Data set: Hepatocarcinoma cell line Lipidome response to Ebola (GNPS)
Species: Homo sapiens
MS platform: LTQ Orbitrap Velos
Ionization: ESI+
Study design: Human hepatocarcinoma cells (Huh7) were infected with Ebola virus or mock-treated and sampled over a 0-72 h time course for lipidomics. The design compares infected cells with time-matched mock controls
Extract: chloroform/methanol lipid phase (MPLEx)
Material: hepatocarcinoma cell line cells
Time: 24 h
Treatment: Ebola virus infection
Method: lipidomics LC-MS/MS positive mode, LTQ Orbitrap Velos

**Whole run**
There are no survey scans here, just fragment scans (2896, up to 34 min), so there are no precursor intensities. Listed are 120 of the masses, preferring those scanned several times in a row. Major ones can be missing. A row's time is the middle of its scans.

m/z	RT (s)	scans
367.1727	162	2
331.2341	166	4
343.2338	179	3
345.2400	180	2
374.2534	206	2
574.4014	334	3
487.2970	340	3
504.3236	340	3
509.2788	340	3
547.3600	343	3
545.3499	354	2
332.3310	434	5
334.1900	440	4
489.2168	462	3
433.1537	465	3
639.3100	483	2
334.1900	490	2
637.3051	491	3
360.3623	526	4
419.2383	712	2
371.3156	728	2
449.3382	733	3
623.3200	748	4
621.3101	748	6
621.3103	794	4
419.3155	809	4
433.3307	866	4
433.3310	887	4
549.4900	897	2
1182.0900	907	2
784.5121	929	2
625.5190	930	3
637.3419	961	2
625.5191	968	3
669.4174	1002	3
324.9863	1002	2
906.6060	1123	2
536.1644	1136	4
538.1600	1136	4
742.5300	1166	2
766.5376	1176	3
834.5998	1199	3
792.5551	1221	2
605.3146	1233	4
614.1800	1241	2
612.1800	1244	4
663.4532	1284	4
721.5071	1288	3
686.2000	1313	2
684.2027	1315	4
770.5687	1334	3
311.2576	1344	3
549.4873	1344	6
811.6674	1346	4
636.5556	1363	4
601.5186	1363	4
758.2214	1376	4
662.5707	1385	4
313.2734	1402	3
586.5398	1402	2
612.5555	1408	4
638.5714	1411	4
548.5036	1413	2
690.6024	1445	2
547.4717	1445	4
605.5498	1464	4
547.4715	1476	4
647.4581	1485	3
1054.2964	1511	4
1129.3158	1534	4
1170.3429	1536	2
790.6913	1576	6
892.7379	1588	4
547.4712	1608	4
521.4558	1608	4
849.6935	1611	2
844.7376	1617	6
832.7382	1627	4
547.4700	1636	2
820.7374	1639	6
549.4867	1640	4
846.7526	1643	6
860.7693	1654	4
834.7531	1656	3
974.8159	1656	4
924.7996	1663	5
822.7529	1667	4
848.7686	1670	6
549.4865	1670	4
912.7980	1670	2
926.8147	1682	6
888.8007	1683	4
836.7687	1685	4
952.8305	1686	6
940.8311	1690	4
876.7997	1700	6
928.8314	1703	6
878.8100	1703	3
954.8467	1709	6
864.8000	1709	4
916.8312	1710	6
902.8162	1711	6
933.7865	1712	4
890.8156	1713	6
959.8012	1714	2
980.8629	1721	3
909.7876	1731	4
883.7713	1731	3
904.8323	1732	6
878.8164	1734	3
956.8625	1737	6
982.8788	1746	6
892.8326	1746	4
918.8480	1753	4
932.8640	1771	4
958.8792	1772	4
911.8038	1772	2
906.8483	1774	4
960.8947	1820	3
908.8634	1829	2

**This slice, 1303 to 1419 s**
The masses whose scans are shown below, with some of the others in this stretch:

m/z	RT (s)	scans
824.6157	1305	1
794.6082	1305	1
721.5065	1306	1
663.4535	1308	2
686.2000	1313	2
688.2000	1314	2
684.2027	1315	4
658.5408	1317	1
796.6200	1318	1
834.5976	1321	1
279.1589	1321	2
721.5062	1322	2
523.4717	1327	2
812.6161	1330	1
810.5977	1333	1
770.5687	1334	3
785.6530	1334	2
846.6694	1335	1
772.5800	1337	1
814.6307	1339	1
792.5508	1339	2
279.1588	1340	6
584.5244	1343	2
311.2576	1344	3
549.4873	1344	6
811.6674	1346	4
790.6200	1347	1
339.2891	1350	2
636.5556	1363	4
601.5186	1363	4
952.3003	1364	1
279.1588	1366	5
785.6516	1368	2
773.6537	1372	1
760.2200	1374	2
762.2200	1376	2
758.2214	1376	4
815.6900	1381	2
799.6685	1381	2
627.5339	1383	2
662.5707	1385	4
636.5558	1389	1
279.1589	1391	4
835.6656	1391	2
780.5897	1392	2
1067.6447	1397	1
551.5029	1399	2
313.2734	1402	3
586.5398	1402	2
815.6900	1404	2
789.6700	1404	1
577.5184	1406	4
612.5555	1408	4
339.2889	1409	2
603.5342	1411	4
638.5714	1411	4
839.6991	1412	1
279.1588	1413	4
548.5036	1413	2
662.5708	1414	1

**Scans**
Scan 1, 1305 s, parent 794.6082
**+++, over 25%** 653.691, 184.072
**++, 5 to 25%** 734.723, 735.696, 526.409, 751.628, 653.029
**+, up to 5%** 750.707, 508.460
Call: Level 3: PC O-38:5 | C46H84NO7P | [M+H]+.

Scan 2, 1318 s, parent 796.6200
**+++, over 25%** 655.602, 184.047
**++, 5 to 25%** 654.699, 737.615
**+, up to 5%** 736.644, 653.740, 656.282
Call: Best ion formula, uncertain: C46H87NO7P+. Class: Glycerophospholipids.
Assigned peaks:
- 655.602 C44H79O3+ (loss of C2H8NO4P)

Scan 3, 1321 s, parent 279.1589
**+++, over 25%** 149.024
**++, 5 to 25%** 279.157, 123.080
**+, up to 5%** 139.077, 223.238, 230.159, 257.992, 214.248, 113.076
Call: Likely formula C16H22O4 ([M+H]+, ion C16H23O4+). Class: Benzene and substituted derivatives.
Assigned peaks:
- 279.157 precursor
- 149.024 C8H5O3+ (loss of C8H18O)
- 123.080 C8H11O+ (loss of C8H12O3)
Chance of each structure for C16H22O4 [M+H]+:
- Dibutyl phthalate, CCCCOC(=O)c1ccccc1C(=O)OCCCC 46%
- Diisobutyl phthalate, CC(C)COC(=O)c1ccccc1C(=O)OCC(C)C 7%
- Octyl hydrogen phthalate, CCCCCCCCOC(=O)c1ccccc1C(=O)O 5%
- something else 42%

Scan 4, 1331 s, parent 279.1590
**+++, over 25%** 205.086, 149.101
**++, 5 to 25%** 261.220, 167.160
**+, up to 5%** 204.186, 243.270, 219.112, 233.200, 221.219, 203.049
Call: The ion is C16H23O4+.
Assigned peaks:
- 205.086 C12H13O3+ (loss of C4H10O)

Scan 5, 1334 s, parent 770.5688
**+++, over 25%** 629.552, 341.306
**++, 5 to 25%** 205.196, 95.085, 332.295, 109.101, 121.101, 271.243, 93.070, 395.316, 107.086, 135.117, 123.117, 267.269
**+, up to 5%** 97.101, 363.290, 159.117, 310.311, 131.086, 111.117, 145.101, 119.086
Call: Level 3: PE 38:3 | C43H80NO8P | [M+H]+. Sum composition; the individual chains are not resolved.
Assigned peaks:
- 629.552 C41H73O4+ (loss of C2H8NO4P)
- 395.316 C24H43O4+
- 341.306 C21H41O3+
- 332.295 C22H38NO+
- 271.243 C20H31+
- 267.269 C18H35O+
- 205.196 C15H25+
- 135.117 C10H15+
- 123.117 C9H15+
- 121.101 C9H13+
- 109.101 C8H13+
- 107.086 C8H11+
- 97.101 C7H13+
- 95.085 C7H11+
- 93.070 C7H9+

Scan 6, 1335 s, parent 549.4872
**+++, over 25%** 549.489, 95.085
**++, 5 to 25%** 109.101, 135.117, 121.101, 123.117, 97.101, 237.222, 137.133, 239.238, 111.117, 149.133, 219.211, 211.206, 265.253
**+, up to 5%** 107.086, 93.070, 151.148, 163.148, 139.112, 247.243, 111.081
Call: Likely formula C35H66O5 ([M+H-H2O]+, ion C35H65O4+). Class: Glycerolipids.
Assigned peaks:
- 549.489 precursor
- 265.253 C18H33O+
- 247.243 C18H31+
- 239.238 C16H31O+
- 237.222 C16H29O+
- 219.211 C16H27+
- 211.206 C14H27O+
- 163.148 C12H19+
- 151.148 C11H19+
- 149.133 C11H17+
- 139.112 C9H15O+
- 137.133 C10H17+
- 135.117 C10H15+
- 123.117 C9H15+
- 121.101 C9H13+
- 111.117 C8H15+
- 111.081 C7H11O+
- 109.101 C8H13+
- 107.086 C8H11+
- 97.101 C7H13+
- 95.085 C7H11+
- 93.070 C7H9+

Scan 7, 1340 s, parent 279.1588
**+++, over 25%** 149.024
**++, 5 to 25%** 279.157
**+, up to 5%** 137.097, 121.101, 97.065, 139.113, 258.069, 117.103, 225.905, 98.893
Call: Likely formula C16H22O4 ([M+H]+, ion C16H23O4+). Class: Benzene and substituted derivatives.
Assigned peaks:
- 279.157 precursor
- 149.024 C8H5O3+ (loss of C8H18O)
- 137.097 C9H13O+ (loss of C7H10O3)
Chance of each structure for C16H22O4 [M+H]+:
- Dibutyl phthalate, CCCCOC(=O)c1ccccc1C(=O)OCCCC 33%
- Diisobutyl phthalate, CC(C)COC(=O)c1ccccc1C(=O)OCC(C)C 8%
- Octyl hydrogen phthalate, CCCCCCCCOC(=O)c1ccccc1C(=O)O 5%
- something else 54%

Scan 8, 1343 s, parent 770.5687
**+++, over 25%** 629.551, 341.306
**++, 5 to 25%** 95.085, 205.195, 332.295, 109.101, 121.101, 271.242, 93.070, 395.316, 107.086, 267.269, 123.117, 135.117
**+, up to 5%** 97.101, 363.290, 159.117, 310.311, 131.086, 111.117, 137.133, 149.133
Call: Fragments are those of a phosphatidylethanolamine. Mass fits PE 38:3, C43H80NO8P, as [M+H]+.
Assigned peaks:
- 629.551 C41H73O4+ (loss of C2H8NO4P)
- 395.316 C24H43O4+
- 341.306 C21H41O3+
- 332.295 C22H38NO+
- 271.242 C20H31+
- 267.269 C18H35O+
- 205.195 C15H25+
- 135.117 C10H15+
- 123.117 C9H15+
- 121.101 C9H13+
- 109.101 C8H13+
- 107.086 C8H11+
- 97.101 C7H13+
- 95.085 C7H11+
- 93.070 C7H9+

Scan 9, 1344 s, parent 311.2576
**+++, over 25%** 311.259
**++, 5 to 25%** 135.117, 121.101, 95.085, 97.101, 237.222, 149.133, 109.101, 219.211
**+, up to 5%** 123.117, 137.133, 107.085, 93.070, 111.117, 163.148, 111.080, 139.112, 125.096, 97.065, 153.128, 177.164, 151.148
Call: The ion is C19H35O3+.
Assigned peaks:
- 311.259 precursor
- 237.222 C16H29O+ (loss of C3H6O2)
- 219.211 C16H27+ (loss of C3H8O3)
- 177.164 C13H21+ (loss of C6H14O3)
- 163.148 C12H19+ (loss of C7H16O3)
- 153.128 C10H17O+ (loss of C9H18O2)
- 151.148 C11H19+ (loss of C8H16O3)
- 149.133 C11H17+ (loss of C8H18O3)
- 139.112 C9H15O+ (loss of C10H20O2)
- 137.133 C10H17+ (loss of C9H18O3)
- 135.117 C10H15+ (loss of C9H20O3)
- 125.096 C8H13O+ (loss of C11H22O2)
- 123.117 C9H15+ (loss of C10H20O3)
- 121.101 C9H13+ (loss of C10H22O3)
- 111.117 C8H15+
- 111.080 C7H11O+
- 109.101 C8H13+
- 107.085 C8H11+
- 97.101 C7H13+
- 97.065 C6H9O+
- 95.085 C7H11+
- 93.070 C7H9+

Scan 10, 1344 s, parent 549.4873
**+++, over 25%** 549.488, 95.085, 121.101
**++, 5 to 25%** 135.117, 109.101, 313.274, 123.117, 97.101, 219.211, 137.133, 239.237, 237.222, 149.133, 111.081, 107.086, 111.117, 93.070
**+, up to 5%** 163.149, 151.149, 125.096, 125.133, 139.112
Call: The ion is C35H65O4+. Class: Glycerolipids.
Assigned peaks:
- 549.488 precursor
- 313.274 C19H37O3+
- 239.237 C16H31O+
- 237.222 C16H29O+
- 219.211 C16H27+
- 163.149 C12H19+
- 151.149 C11H19+
- 149.133 C11H17+
- 139.112 C9H15O+
- 137.133 C10H17+
- 135.117 C10H15+
- 125.133 C9H17+
- 125.096 C8H13O+
- 123.117 C9H15+
- 121.101 C9H13+
- 111.117 C8H15+
- 111.081 C7H11O+
- 109.101 C8H13+
- 107.086 C8H11+
- 97.101 C7H13+
- 95.085 C7H11+
- 93.070 C7H9+

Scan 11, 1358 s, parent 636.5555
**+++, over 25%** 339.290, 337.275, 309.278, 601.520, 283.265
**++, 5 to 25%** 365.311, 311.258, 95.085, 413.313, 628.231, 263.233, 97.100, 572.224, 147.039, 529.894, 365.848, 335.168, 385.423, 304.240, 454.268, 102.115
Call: DG 18:1_18:2, C39H70O5, [M+NH4]+; diacylglycerol by its class-specific fragments.
Assigned peaks:
- 601.520 C39H69O4+ (loss of H2O + NH3)
- 339.290 C21H39O3+
- 337.275 C21H37O3+
- 311.258 C19H35O3+
- 309.278 C20H37O2+
- 283.265 C18H35O2+
- 97.100 C7H13+
- 95.085 C7H11+

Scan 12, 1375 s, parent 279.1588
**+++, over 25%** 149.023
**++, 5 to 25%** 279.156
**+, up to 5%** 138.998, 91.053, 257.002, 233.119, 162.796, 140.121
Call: Likely formula C16H22O4 ([M+H]+, ion C16H23O4+). Class: Benzene and substituted derivatives.
Assigned peaks:
- 279.156 precursor
- 149.023 C8H5O3+ (loss of C8H18O)
Chance of each structure for C16H22O4 [M+H]+:
- Diisobutyl phthalate, CC(C)COC(=O)c1ccccc1C(=O)OCC(C)C 33%
- Dibutyl phthalate, CCCCOC(=O)c1ccccc1C(=O)OCCCC 10%
- MEHP, CCCCC(CC)COC(=O)c1ccccc1C(=O)O 6%
- Octyl hydrogen phthalate, CCCCCCCCOC(=O)c1ccccc1C(=O)O 4%
- 2-Methyl butyl propyl phthalate, CCCOC(=O)c1ccccc1C(=O)OCC(C)CC 4%
- something else 43%

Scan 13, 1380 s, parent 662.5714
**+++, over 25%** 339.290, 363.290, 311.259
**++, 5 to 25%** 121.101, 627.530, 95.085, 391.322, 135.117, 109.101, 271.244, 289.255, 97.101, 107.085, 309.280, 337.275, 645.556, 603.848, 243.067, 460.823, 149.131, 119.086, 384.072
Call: Best ion formula, uncertain: C41H76NO5+.
Assigned peaks:
- 391.322 C25H43O3+
- 363.290 C23H39O3+
- 339.290 C21H39O3+
- 311.259 C19H35O3+
- 309.280 C20H37O2+
- 135.117 C10H15+
- 121.101 C9H13+
- 119.086 C9H11+
- 109.101 C8H13+
- 107.085 C8H11+
- 97.101 C7H13+
- 95.085 C7H11+

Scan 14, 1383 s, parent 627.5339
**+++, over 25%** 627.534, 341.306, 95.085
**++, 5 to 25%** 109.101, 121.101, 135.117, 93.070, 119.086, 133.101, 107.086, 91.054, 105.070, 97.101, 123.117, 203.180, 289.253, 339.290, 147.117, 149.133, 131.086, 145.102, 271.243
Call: Likely formula C41H72O5 ([M+H-H2O]+, ion C41H71O4+). Class: Glycerolipids.
Assigned peaks:
- 627.534 precursor
- 341.306 C21H41O3+
- 339.290 C21H39O3+
- 289.253 C20H33O+
- 271.243 C20H31+
- 203.180 C15H23+
- 149.133 C11H17+
- 147.117 C11H15+
- 145.102 C11H13+
- 135.117 C10H15+
- 133.101 C10H13+
- 131.086 C10H11+
- 123.117 C9H15+
- 121.101 C9H13+
- 119.086 C9H11+
- 109.101 C8H13+
- 107.086 C8H11+
- 105.070 C8H9+
- 97.101 C7H13+
- 95.085 C7H11+
- 93.070 C7H9+
- 91.054 C7H7+

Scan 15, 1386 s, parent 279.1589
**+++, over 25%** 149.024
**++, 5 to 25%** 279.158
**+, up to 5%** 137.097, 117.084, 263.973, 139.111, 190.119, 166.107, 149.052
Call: Likely formula C16H22O4 ([M+H]+, ion C16H23O4+). Class: Benzene and substituted derivatives.
Assigned peaks:
- 279.158 precursor
- 149.024 C8H5O3+ (loss of C8H18O)
Chance of each structure for C16H22O4 [M+H]+:
- Dibutyl phthalate, CCCCOC(=O)c1ccccc1C(=O)OCCCC 46%
- Diisobutyl phthalate, CC(C)COC(=O)c1ccccc1C(=O)OCC(C)C 7%
- MEHP, CCCCC(CC)COC(=O)c1ccccc1C(=O)O 5%
- Octyl hydrogen phthalate, CCCCCCCCOC(=O)c1ccccc1C(=O)O 4%
- something else 38%

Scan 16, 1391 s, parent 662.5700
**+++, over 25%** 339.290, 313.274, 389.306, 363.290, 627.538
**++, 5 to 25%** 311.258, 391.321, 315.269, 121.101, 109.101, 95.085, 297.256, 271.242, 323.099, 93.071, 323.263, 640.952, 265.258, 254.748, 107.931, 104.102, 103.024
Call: [M+NH4]+ of DG 38:4, C41H72O5 (rule-based lipid annotation). Only the total of carbons and double bonds is known.
Assigned peaks:
- 391.321 C25H43O3+
- 389.306 C25H41O3+
- 363.290 C23H39O3+
- 339.290 C21H39O3+
- 315.269 C22H35O+
- 313.274 C19H37O3+
- 311.258 C19H35O3+
- 271.242 C20H31+
- 121.101 C9H13+
- 109.101 C8H13+
- 95.085 C7H11+
- 93.071 C7H9+

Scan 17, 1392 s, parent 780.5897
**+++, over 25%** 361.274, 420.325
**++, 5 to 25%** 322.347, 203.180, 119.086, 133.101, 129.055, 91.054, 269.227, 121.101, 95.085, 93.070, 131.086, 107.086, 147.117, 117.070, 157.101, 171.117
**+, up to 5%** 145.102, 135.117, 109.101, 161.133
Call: The ion is C45H83NO7P+. Class: Glycerophospholipids.
Assigned peaks:
- 420.325 C22H47NO4P+
- 361.274 C23H37O3+
- 322.347 C22H44N+
- 269.227 C20H29+
- 203.180 C15H23+
- 171.117 C13H15+
- 161.133 C12H17+
- 157.101 C12H13+
- 147.117 C11H15+
- 145.102 C11H13+
- 135.117 C10H15+
- 133.101 C10H13+
- 131.086 C10H11+
- 129.055 C6H9O3+
- 121.101 C9H13+
- 119.086 C9H11+
- 117.070 C9H9+
- 109.101 C8H13+
- 107.086 C8H11+
- 95.085 C7H11+
- 93.070 C7H9+
- 91.054 C7H7+

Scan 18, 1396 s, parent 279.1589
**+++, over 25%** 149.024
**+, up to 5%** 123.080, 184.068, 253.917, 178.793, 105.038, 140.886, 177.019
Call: Likely formula C16H22O4 ([M+H]+, ion C16H23O4+). Class: Benzene and substituted derivatives.
Assigned peaks:
- 149.024 C8H5O3+ (loss of C8H18O)
- 123.080 C8H11O+ (loss of C8H12O3)
Chance of each structure for C16H22O4 [M+H]+:
- Dibutyl phthalate, CCCCOC(=O)c1ccccc1C(=O)OCCCC 46%
- Diisobutyl phthalate, CC(C)COC(=O)c1ccccc1C(=O)OCC(C)C 6%
- MEHP, CCCCC(CC)COC(=O)c1ccccc1C(=O)O 4%
- Octyl hydrogen phthalate, CCCCCCCCOC(=O)c1ccccc1C(=O)O 4%
- something else 40%

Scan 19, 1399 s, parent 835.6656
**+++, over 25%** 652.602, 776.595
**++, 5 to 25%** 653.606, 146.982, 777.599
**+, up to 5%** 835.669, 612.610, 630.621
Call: Lipid SM 42:2;O2 (C47H93N2O6P, [M+Na]+); chains and positions are not fixed.
Assigned peaks:
- 835.669 precursor
- 776.595 C44H84NNaO6P+ (loss of C3H9N)
- 146.982 C2H5NaO4P+

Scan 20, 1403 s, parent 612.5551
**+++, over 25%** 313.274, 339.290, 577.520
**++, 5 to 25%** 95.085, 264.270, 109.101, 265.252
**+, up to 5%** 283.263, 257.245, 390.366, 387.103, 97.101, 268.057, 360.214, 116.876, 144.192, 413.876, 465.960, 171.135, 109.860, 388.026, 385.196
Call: [M+NH4]+ of DG 16:0_18:1, C37H70O5 (rule-based lipid annotation).
Assigned peaks:
- 577.520 C37H69O4+ (loss of H2O + NH3)
- 339.290 C21H39O3+
- 313.274 C19H37O3+
- 283.263 C18H35O2+
- 109.101 C8H13+
- 95.085 C7H11+

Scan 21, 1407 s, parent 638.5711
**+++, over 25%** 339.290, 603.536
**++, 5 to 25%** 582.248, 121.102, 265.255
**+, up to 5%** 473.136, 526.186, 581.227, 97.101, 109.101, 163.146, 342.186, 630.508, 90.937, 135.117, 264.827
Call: Fragments are those of a diacylglycerol. Mass fits DG 18:1_18:1, C39H72O5, as [M+NH4]+.
Assigned peaks:
- 603.536 C39H71O4+ (loss of H2O + NH3)
- 339.290 C21H39O3+
- 121.102 C9H13+
- 109.101 C8H13+
- 97.101 C7H13+

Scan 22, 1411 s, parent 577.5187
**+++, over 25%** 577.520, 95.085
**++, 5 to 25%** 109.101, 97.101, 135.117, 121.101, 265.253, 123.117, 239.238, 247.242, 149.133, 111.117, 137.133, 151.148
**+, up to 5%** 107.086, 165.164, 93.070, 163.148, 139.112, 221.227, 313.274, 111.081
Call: The ion is C37H69O4+. Class: Glycerolipids.
Assigned peaks:
- 577.520 precursor
- 313.274 C19H37O3+
- 265.253 C18H33O+
- 247.242 C18H31+
- 239.238 C16H31O+
- 221.227 C16H29+
- 165.164 C12H21+
- 163.148 C12H19+
- 151.148 C11H19+
- 149.133 C11H17+
- 139.112 C9H15O+
- 137.133 C10H17+
- 135.117 C10H15+
- 123.117 C9H15+
- 121.101 C9H13+
- 111.117 C8H15+
- 111.081 C7H11O+
- 109.101 C8H13+
- 107.086 C8H11+
- 97.101 C7H13+
- 95.085 C7H11+
- 93.070 C7H9+

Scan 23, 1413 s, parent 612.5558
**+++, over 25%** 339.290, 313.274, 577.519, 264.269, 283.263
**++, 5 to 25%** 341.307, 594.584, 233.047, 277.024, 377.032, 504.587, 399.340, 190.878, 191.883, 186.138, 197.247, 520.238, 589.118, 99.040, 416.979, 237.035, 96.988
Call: The ion is C37H74NO5+. Class: Glycerolipids.
Assigned peaks:
- 577.519 C37H69O4+ (loss of H2O + NH3)
- 339.290 C21H39O3+
- 313.274 C19H37O3+
- 283.263 C18H35O2+
- 264.269 C18H34N+

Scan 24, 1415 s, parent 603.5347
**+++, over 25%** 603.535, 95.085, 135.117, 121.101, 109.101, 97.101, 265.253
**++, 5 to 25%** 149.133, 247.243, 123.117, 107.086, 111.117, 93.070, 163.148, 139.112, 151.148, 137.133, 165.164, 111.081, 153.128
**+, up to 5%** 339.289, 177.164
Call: The ion is C39H71O4+. Class: Glycerolipids.
Assigned peaks:
- 603.535 precursor
- 339.289 C21H39O3+
- 265.253 C18H33O+
- 247.243 C18H31+
- 177.164 C13H21+
- 165.164 C12H21+
- 163.148 C12H19+
- 153.128 C10H17O+
- 151.148 C11H19+
- 149.133 C11H17+
- 139.112 C9H15O+
- 137.133 C10H17+
- 135.117 C10H15+
- 123.117 C9H15+
- 121.101 C9H13+
- 111.117 C8H15+
- 111.081 C7H11O+
- 109.101 C8H13+
- 107.086 C8H11+
- 97.101 C7H13+
- 95.085 C7H11+
- 93.070 C7H9+

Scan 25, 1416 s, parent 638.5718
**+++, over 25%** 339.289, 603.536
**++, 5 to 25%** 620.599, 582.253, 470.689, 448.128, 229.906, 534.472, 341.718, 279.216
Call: [M+NH4]+ of DG 18:1_18:1, C39H72O5 (rule-based lipid annotation).
Assigned peaks:
- 603.536 C39H71O4+ (loss of H2O + NH3)
- 339.289 C21H39O3+
- 279.216 C14H31O5+

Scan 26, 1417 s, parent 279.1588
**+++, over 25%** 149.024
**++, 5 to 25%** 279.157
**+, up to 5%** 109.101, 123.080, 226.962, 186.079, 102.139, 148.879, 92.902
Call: Likely formula C16H22O4 ([M+H]+, ion C16H23O4+). Class: Benzene and substituted derivatives.
Assigned peaks:
- 279.157 precursor
- 149.024 C8H5O3+ (loss of C8H18O)
- 109.101 C8H13+ (loss of C8H10O4)
Chance of each structure for C16H22O4 [M+H]+:
- Dibutyl phthalate, CCCCOC(=O)c1ccccc1C(=O)OCCCC 33%
- Diisobutyl phthalate, CC(C)COC(=O)c1ccccc1C(=O)OCC(C)C 7%
- Octyl hydrogen phthalate, CCCCCCCCOC(=O)c1ccccc1C(=O)O 5%
- something else 55%

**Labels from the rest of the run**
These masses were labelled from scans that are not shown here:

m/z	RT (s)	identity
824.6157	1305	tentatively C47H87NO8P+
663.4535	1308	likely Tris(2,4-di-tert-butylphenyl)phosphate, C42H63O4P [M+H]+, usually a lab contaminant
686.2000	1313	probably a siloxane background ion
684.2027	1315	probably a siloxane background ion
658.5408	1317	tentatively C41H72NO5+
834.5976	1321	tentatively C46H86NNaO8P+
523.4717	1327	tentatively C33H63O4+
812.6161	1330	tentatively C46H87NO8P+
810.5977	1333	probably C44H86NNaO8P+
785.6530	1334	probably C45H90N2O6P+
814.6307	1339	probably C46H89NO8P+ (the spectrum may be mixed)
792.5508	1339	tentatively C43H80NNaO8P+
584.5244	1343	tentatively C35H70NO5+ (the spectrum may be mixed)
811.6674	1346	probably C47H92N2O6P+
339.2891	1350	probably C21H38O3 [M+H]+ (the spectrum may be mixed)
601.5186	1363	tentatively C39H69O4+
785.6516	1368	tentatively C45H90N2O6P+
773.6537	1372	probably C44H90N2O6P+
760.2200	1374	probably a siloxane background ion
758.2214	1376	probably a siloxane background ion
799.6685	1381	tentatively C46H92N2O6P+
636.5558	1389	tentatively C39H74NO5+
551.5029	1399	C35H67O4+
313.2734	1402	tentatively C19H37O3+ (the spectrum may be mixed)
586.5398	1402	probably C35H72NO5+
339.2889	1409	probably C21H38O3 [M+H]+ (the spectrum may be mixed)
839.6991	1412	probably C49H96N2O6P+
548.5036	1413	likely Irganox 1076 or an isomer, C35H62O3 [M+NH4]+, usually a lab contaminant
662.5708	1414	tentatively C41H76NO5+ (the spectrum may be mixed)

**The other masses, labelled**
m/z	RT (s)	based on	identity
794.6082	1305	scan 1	PC O-38:5, C46H84NO7P [M+H]+
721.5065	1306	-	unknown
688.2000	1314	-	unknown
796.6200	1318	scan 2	tentatively C46H87NO7P+
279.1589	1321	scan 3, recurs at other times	probably C16H22O4 [M+H]+ (perhaps background, or a peak's tail)
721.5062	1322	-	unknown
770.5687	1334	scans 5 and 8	PE 38:3, C43H80NO8P [M+H]+
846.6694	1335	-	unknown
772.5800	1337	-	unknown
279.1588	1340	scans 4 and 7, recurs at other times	probably C16H22O4 [M+H]+ (perhaps background, or a peak's tail)
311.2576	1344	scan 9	C19H35O3+
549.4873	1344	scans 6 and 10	probably C35H66O5 [M+H-H2O]+
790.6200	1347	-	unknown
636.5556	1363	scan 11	DG 18:1_18:2, C39H70O5 [M+NH4]+
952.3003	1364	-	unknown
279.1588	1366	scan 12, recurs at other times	probably C16H22O4 [M+H]+ (perhaps background, or a peak's tail)
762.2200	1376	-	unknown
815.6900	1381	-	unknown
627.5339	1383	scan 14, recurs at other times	probably C41H72O5 [M+H-H2O]+ (perhaps background, or a peak's tail)
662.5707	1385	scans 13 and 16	DG 38:4, C41H72O5 [M+NH4]+
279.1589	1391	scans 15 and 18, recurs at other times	probably C16H22O4 [M+H]+ (perhaps background, or a peak's tail)
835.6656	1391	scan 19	SM 42:2;O2, C47H93N2O6P [M+Na]+
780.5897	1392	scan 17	C45H83NO7P+
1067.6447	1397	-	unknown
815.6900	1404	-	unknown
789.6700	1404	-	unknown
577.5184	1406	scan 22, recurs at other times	C37H69O4+ (perhaps background, or a peak's tail)
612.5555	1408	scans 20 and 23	DG 16:0_18:1, C37H70O5 [M+NH4]+
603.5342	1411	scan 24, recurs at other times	C39H71O4+ (perhaps background, or a peak's tail)
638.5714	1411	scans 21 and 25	DG 18:1_18:1, C39H72O5 [M+NH4]+
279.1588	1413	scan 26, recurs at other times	probably C16H22O4 [M+H]+ (perhaps background, or a peak's tail)